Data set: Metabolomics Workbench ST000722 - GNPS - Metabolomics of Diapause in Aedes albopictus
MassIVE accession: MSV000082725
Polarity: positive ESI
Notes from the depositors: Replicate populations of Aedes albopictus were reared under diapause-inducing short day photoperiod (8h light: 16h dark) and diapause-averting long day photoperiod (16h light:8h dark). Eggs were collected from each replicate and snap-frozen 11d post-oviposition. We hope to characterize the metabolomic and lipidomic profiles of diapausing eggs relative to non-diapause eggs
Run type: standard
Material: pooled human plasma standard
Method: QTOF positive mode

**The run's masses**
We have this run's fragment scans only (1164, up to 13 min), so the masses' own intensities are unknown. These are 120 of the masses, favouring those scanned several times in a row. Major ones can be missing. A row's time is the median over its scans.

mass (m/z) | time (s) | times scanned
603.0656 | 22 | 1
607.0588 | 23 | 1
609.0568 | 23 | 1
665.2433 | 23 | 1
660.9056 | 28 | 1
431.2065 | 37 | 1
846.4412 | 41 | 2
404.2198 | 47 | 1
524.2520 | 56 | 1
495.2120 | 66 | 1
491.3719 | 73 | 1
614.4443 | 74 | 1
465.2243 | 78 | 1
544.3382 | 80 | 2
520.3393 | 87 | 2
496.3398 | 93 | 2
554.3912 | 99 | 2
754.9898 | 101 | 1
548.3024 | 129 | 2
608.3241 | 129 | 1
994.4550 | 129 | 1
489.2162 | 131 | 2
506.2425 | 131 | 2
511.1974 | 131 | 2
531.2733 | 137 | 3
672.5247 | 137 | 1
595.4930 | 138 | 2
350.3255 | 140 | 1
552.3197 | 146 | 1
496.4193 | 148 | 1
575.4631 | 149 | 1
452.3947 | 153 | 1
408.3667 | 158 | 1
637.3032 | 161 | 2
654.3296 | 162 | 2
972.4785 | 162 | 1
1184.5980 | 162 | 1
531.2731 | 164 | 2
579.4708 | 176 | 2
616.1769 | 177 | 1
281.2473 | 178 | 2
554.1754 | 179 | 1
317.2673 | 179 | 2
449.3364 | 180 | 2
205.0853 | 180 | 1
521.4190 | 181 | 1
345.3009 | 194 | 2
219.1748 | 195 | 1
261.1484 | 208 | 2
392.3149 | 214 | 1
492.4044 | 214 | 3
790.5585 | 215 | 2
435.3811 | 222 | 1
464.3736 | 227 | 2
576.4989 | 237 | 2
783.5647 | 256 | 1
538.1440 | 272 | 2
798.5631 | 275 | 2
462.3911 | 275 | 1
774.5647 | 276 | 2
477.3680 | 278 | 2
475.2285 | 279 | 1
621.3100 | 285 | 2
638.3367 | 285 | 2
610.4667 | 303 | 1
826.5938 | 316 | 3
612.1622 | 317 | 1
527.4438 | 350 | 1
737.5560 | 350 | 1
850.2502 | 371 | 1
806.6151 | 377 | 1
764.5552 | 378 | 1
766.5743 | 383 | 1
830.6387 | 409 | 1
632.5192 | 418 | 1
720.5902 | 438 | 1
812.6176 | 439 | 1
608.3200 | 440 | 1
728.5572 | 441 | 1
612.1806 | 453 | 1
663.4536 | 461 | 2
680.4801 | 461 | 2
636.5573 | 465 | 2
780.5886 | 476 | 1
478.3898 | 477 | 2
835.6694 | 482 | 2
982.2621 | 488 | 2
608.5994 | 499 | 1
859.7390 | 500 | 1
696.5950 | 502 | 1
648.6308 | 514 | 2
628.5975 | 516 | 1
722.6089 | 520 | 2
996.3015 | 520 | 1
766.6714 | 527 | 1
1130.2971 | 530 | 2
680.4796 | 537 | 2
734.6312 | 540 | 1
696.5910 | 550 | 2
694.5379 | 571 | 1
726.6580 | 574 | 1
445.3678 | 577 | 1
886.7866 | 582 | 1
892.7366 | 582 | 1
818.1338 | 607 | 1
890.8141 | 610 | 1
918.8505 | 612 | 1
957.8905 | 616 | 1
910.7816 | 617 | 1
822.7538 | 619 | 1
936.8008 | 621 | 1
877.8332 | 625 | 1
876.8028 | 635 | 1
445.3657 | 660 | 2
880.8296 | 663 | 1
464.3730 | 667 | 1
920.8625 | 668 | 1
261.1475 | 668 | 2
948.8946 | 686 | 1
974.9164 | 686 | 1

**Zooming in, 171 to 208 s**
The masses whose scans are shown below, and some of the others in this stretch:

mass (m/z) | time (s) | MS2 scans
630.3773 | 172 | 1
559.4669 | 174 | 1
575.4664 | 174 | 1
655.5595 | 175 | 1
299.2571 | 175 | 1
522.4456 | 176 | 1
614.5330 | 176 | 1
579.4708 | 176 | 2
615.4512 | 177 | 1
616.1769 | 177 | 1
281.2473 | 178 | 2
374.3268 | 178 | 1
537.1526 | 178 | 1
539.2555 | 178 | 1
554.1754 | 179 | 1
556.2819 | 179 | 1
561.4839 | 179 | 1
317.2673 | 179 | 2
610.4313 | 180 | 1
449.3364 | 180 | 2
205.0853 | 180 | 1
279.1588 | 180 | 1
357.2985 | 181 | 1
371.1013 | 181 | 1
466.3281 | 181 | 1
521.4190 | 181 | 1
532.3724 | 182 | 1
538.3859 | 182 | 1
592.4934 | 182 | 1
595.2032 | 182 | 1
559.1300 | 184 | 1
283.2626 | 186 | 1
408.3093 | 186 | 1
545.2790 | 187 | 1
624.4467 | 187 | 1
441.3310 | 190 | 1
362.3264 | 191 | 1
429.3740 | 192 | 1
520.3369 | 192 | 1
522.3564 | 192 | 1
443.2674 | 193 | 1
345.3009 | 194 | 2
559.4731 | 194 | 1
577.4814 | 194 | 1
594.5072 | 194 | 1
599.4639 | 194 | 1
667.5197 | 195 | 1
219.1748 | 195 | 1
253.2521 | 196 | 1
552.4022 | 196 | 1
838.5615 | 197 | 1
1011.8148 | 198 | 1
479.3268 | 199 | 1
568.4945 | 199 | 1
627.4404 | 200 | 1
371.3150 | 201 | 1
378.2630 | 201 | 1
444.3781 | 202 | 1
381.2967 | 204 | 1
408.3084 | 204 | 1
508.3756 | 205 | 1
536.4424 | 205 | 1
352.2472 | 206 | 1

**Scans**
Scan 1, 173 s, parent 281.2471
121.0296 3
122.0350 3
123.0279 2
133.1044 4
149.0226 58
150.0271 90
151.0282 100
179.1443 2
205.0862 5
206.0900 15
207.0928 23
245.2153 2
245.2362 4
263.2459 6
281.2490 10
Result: Ion formula probably C18H33O2+. This ion alone may not settle the call. Much of the strong signal is not assigned to this ion.

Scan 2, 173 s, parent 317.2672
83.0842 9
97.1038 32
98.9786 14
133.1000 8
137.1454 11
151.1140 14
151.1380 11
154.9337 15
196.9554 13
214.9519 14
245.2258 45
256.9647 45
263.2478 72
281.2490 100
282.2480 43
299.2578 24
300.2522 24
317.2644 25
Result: Composition C18H37O4+; not identified further. This scan alone may not settle the call.

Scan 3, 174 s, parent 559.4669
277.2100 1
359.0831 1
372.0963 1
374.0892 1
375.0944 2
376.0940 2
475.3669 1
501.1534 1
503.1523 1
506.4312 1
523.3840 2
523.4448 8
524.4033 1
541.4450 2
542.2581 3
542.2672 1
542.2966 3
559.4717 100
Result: Losses from the precursor: 2 H2O to 523.4448. Formula: undetermined. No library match.

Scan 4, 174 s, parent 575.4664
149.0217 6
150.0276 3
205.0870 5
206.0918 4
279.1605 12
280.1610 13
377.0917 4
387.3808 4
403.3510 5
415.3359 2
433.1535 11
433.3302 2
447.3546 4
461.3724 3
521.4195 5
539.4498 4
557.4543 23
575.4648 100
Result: Ion formula probably C36H63O5+. This ion alone may not settle the call.

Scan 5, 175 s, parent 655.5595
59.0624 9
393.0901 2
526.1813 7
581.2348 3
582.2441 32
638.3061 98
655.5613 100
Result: Ion formula probably C38H75N2O6+. This ion alone may not settle the call. Much of the strong signal is not assigned to this ion.

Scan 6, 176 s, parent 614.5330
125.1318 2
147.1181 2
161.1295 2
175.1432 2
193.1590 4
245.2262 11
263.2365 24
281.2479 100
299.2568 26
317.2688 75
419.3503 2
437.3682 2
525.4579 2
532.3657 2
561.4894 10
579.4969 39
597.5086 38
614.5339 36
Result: C36H72NO6+; most likely C36H68O6 as [M+NH4]+. No structure assigned.
Peak formulas, by exact mass: 614.5339 = precursor; 597.5086 = C36H69O6+ loss of NH3; 579.4969 = C36H67O5+ loss of H2O + NH3; 561.4894 = C36H65O4+ loss of 2 H2O + NH3; 317.2688 = C18H37O4+; 299.2568 = C18H35O3+; 281.2479 = C18H33O2+; 263.2365 = C18H31O+; 245.2262 = C18H29+

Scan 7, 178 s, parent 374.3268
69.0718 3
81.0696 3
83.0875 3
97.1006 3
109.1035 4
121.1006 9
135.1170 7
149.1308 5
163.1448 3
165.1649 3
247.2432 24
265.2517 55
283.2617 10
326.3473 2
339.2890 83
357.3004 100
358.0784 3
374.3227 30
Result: [M+NH4]+ of MG 18:1, C21H40O4.
Peak formulas, by exact mass: 374.3227 = precursor; 357.3004 = C21H41O4+ loss of NH3; 339.2890 = C21H39O3+ loss of H2O + NH3; 283.2617 = C18H35O2+ loss of C3H9NO2; 265.2517 = C18H33O+; 135.1170 = C10H15+; 121.1006 = C9H13+

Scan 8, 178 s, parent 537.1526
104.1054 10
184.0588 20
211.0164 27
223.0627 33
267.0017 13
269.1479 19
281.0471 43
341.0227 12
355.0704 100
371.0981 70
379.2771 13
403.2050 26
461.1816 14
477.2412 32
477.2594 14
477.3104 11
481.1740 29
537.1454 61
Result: Reads as siloxane background ion. This scan alone may not settle the call.

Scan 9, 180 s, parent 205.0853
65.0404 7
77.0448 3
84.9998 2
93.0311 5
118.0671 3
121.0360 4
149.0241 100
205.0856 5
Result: Tentatively Monobutyl phthalate, CCCCOC(=O)c1ccccc1C(=O)O or a related isomer (C12H14O4, [M+H-H2O]+). This scan alone may not settle the call.
Peak formulas, by exact mass: 205.0856 = precursor; 149.0241 = C8H5O3+ loss of C4H8
Possible structures for C12H14O4 [M+H-H2O]+ (probability): Monobutyl phthalate, CCCCOC(=O)c1ccccc1C(=O)O, p=0.41; none of these, p=0.59

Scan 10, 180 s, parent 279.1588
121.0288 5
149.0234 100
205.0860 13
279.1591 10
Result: C16H23O4+; most likely C16H22O4 as [M+H]+. No structure assigned. Likely class: Benzene and substituted derivatives.
Peak formulas, by exact mass: 279.1591 = precursor; 205.0860 = C12H13O3+ loss of C4H10O; 149.0234 = C8H5O3+; 121.0288 = C7H5O2+
Possible structures for C16H22O4 [M+H]+ (probability): Dibutyl phthalate, CCCCOC(=O)c1ccccc1C(=O)OCCCC, p=0.32; Octyl hydrogen phthalate, CCCCCCCCOC(=O)c1ccccc1C(=O)O, p=0.14; Butyl isobutyl phthalate, CCCCOC(=O)c1ccccc1C(=O)OCC(C)C, p=0.08; Diisobutyl phthalate, CC(C)COC(=O)c1ccccc1C(=O)OCC(C)C, p=0.07; none of these, p=0.39

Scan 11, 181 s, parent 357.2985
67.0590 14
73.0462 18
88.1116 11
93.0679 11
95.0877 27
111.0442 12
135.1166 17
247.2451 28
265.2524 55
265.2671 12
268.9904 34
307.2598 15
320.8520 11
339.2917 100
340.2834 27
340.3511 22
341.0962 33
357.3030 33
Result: Ion formula probably C21H41O4+.

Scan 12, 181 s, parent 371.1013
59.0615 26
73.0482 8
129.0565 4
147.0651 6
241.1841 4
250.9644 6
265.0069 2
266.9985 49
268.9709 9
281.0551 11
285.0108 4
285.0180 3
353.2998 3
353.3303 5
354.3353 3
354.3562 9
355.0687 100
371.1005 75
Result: Reads as siloxane background ion.

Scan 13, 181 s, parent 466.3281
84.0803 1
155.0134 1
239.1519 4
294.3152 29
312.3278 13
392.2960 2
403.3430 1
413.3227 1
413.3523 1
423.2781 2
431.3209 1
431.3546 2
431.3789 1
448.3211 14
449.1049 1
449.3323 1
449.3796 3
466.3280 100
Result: C23H49NO6P+; most likely C23H48NO6P as [M+H]+. No structure assigned. Likely class: Glycerophospholipids. This scan alone may not settle the call.
Peak formulas, by exact mass: 466.3280 = precursor; 294.3152 = C20H40N+; 239.1519 = C13H21NO3+•

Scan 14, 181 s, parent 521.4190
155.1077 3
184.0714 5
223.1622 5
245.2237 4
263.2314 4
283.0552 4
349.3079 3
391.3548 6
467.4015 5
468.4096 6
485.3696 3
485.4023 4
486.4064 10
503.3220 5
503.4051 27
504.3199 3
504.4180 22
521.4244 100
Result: Formula: undetermined. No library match.

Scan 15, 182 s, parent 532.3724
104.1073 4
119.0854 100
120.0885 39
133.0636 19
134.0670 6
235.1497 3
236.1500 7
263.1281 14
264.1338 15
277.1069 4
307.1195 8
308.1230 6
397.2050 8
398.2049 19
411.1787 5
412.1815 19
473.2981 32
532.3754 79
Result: Losses from the precursor: C3H9N to 473.2981. Fragments with one fitting formula: 119.0854 C9H11+. Formula: undetermined. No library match.

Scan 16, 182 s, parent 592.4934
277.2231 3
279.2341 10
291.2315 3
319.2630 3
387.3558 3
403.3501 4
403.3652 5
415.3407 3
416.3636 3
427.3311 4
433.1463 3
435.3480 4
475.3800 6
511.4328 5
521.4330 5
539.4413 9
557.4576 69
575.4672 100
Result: C36H66NO5+; most likely C36H62O5 as [M+NH4]+. No structure assigned.
Peak formulas, by exact mass: 575.4672 = C36H63O5+ loss of NH3; 557.4576 = C36H61O4+ loss of H2O + NH3; 521.4330 = C36H57O2+; 435.3480 = C27H47O4+

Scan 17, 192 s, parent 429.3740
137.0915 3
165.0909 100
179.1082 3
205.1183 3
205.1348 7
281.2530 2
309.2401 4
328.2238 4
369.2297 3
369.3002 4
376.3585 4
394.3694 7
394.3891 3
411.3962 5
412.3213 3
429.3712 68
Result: Ion formula probably C29H49O2+. This scan alone may not settle the call.
Peak formulas, by exact mass: 429.3712 = precursor; 165.0909 = C10H13O2+

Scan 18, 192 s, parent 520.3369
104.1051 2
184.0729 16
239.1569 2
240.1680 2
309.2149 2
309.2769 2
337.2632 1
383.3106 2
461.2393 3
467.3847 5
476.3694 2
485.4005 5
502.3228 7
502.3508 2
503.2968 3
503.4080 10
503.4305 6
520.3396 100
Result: Ion formula probably C26H51NO7P+. This scan alone may not settle the call.

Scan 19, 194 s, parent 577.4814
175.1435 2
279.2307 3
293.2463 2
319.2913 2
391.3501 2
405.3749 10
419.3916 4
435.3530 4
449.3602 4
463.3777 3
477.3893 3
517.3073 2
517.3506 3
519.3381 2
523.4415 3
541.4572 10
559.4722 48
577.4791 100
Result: Ion formula probably C36H65O5+. This ion alone may not settle the call.
Peak formulas, by exact mass: 577.4791 = precursor; 559.4722 = C36H63O4+ loss of H2O; 463.3777 = C29H51O4+; 449.3602 = C28H49O4+; 293.2463 = C19H33O2+; 279.2307 = C18H31O2+

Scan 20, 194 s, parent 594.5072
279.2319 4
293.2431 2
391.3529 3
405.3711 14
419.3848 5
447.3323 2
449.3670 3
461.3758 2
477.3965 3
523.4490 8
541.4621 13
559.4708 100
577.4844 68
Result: C36H68NO5+; most likely C36H64O5 as [M+NH4]+. No structure assigned.
Peak formulas, by exact mass: 577.4844 = C36H65O5+ loss of NH3; 559.4708 = C36H63O4+ loss of H2O + NH3; 541.4621 = C36H61O3+ loss of 2 H2O + NH3; 523.4490 = C36H59O2+; 405.3711 = C27H49O2+

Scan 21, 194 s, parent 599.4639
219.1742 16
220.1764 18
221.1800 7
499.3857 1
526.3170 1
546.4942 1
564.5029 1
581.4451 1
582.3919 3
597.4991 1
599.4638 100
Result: Elutes with scan 20, and the two masses fit one molecule, C36H64O5, as [M+NH4]+ there and [M+Na]+ here. The ion is then C36H64NaO5+.

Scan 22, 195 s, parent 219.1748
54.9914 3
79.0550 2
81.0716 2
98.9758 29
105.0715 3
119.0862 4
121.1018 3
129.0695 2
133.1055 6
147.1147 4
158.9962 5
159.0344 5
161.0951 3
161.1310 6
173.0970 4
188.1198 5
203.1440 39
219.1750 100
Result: Fragments with one fitting formula: 121.1018 C9H13+, 119.0862 C9H11+. Formula: undetermined. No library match.

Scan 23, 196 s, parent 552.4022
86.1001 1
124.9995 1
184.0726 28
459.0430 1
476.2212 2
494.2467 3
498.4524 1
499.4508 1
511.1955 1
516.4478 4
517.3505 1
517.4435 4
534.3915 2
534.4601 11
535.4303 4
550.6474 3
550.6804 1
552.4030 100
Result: A weak lead: PC O-20:0, C28H58NO7P, [M+H]+.
Peak formulas, by exact mass: 552.4030 = precursor; 534.3915 = C28H57NO6P+ loss of H2O; 184.0726 = C5H15NO4P+

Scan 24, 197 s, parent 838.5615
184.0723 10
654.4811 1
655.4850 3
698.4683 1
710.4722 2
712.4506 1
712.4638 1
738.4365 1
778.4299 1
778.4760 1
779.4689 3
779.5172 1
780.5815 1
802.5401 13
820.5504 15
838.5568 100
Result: Ion formula probably C46H81NO10P+.
Peak formulas, by exact mass: 838.5568 = precursor; 820.5504 = C46H79NO9P+ loss of H2O; 802.5401 = C46H77NO8P+ loss of 2 H2O; 710.4722 = C39H69NO8P+; 655.4850 = C41H68O4P+; 184.0723 = C5H15NO4P+

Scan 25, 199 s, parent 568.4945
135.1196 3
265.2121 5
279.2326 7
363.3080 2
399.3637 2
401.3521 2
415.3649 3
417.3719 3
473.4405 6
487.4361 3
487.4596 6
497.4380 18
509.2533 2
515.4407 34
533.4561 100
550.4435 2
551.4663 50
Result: Ion formula probably C34H66NO5+.
Peak formulas, by exact mass: 551.4663 = C34H63O5+ loss of NH3; 533.4561 = C34H61O4+ loss of H2O + NH3; 279.2326 = C18H31O2+

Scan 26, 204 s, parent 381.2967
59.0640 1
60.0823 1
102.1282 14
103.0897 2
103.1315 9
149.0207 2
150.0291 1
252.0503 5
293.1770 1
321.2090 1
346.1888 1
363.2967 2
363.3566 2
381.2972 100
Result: Ion formula probably C21H42NaO4+. This ion alone may not settle the call.

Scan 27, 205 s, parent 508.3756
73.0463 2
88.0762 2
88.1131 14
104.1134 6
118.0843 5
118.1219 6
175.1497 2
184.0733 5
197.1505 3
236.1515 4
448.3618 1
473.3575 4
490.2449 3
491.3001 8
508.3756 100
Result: Ion formula probably C26H55NO6P+.

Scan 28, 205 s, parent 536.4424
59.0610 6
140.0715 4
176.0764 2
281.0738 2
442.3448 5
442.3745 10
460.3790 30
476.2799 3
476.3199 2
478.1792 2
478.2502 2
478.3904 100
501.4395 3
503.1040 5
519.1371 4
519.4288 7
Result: Fragments with one fitting formula: 59.0610 C2H7N2+. Candidate ion formulas, none certain: C31H58N3O4+, score 0.09. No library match.

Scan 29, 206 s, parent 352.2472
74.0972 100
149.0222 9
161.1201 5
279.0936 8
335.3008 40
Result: Composition C20H34NO4+; not identified further. This scan alone may not settle the call.
Peak formulas, by exact mass: 74.0972 = C4H12N+

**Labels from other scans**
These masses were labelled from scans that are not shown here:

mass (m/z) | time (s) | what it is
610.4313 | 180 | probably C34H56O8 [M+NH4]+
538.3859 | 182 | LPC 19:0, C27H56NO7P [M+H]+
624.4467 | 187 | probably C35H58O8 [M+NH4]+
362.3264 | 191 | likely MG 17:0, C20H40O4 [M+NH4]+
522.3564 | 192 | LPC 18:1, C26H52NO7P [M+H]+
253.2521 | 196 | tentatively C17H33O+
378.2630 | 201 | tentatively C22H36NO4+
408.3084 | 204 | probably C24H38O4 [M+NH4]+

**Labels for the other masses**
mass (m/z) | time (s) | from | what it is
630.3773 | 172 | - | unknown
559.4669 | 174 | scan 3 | unknown
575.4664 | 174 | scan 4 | tentatively C36H63O5+
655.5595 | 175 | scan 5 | tentatively C38H75N2O6+ (the spectrum may be mixed)
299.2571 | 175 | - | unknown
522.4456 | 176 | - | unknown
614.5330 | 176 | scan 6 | probably C36H68O6 [M+NH4]+
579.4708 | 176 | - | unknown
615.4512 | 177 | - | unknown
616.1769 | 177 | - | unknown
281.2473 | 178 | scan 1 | tentatively C18H33O2+ (the spectrum may be mixed)
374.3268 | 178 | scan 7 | MG 18:1, C21H40O4 [M+NH4]+
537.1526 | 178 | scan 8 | probably a siloxane background ion
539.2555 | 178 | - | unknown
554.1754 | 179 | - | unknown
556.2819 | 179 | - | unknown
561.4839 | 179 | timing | probably [M+H-2H2O]+ of the molecule that gives 614.5330 (C36H68O6)
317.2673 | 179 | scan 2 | probably C18H37O4+
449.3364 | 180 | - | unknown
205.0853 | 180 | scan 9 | tentatively Monobutyl phthalate or an isomer, C12H14O4 [M+H-H2O]+, usually a lab contaminant
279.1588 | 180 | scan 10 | probably C16H22O4 [M+H]+
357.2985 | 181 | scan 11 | tentatively C21H41O4+
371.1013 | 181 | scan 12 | probably a siloxane background ion
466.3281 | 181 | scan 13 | probably C23H48NO6P [M+H]+
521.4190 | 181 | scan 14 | unknown
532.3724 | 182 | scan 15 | unknown
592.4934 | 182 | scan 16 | probably C36H62O5 [M+NH4]+
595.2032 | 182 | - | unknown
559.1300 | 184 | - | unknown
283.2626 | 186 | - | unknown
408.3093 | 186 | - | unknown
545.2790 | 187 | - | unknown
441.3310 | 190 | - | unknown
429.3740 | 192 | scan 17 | tentatively C29H49O2+
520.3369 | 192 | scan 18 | tentatively C26H51NO7P+
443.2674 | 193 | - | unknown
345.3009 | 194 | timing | probably [M+H]+ of the molecule that gives 362.3264 (likely MG 17:0)
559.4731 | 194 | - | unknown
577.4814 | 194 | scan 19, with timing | probably [M+H]+ of the molecule that gives 594.5072 (C36H64O5)
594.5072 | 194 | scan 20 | probably C36H64O5 [M+NH4]+
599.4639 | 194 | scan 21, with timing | probably [M+Na]+ of the molecule that gives 594.5072 (C36H64O5)
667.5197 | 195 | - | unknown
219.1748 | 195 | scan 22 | unknown
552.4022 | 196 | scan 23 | tentatively PC O-20:0, C28H58NO7P [M+H]+
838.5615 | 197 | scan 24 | tentatively C46H81NO10P+
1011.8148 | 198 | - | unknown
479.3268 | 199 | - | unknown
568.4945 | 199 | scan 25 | tentatively C34H66NO5+
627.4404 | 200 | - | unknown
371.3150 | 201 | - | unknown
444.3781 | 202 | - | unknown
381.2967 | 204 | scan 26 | tentatively C21H42NaO4+
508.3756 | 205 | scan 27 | tentatively C26H55NO6P+
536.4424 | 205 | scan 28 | unknown
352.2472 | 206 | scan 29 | probably C20H34NO4+

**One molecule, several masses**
- At 176 s, 2 masses probably come from one molecule, C36H68O6: 614.5330 [M+NH4]+ and 561.4839 [M+H-2H2O]+.
- At 191 s, 2 masses probably come from one molecule, likely MG 17:0 (C20H40O4): 362.3264 [M+NH4]+ and 345.3009 [M+H]+.
- At 194 s, 3 masses probably come from one molecule, C36H64O5: 594.5072 [M+NH4]+, 577.4814 [M+H]+ and 599.4639 [M+Na]+.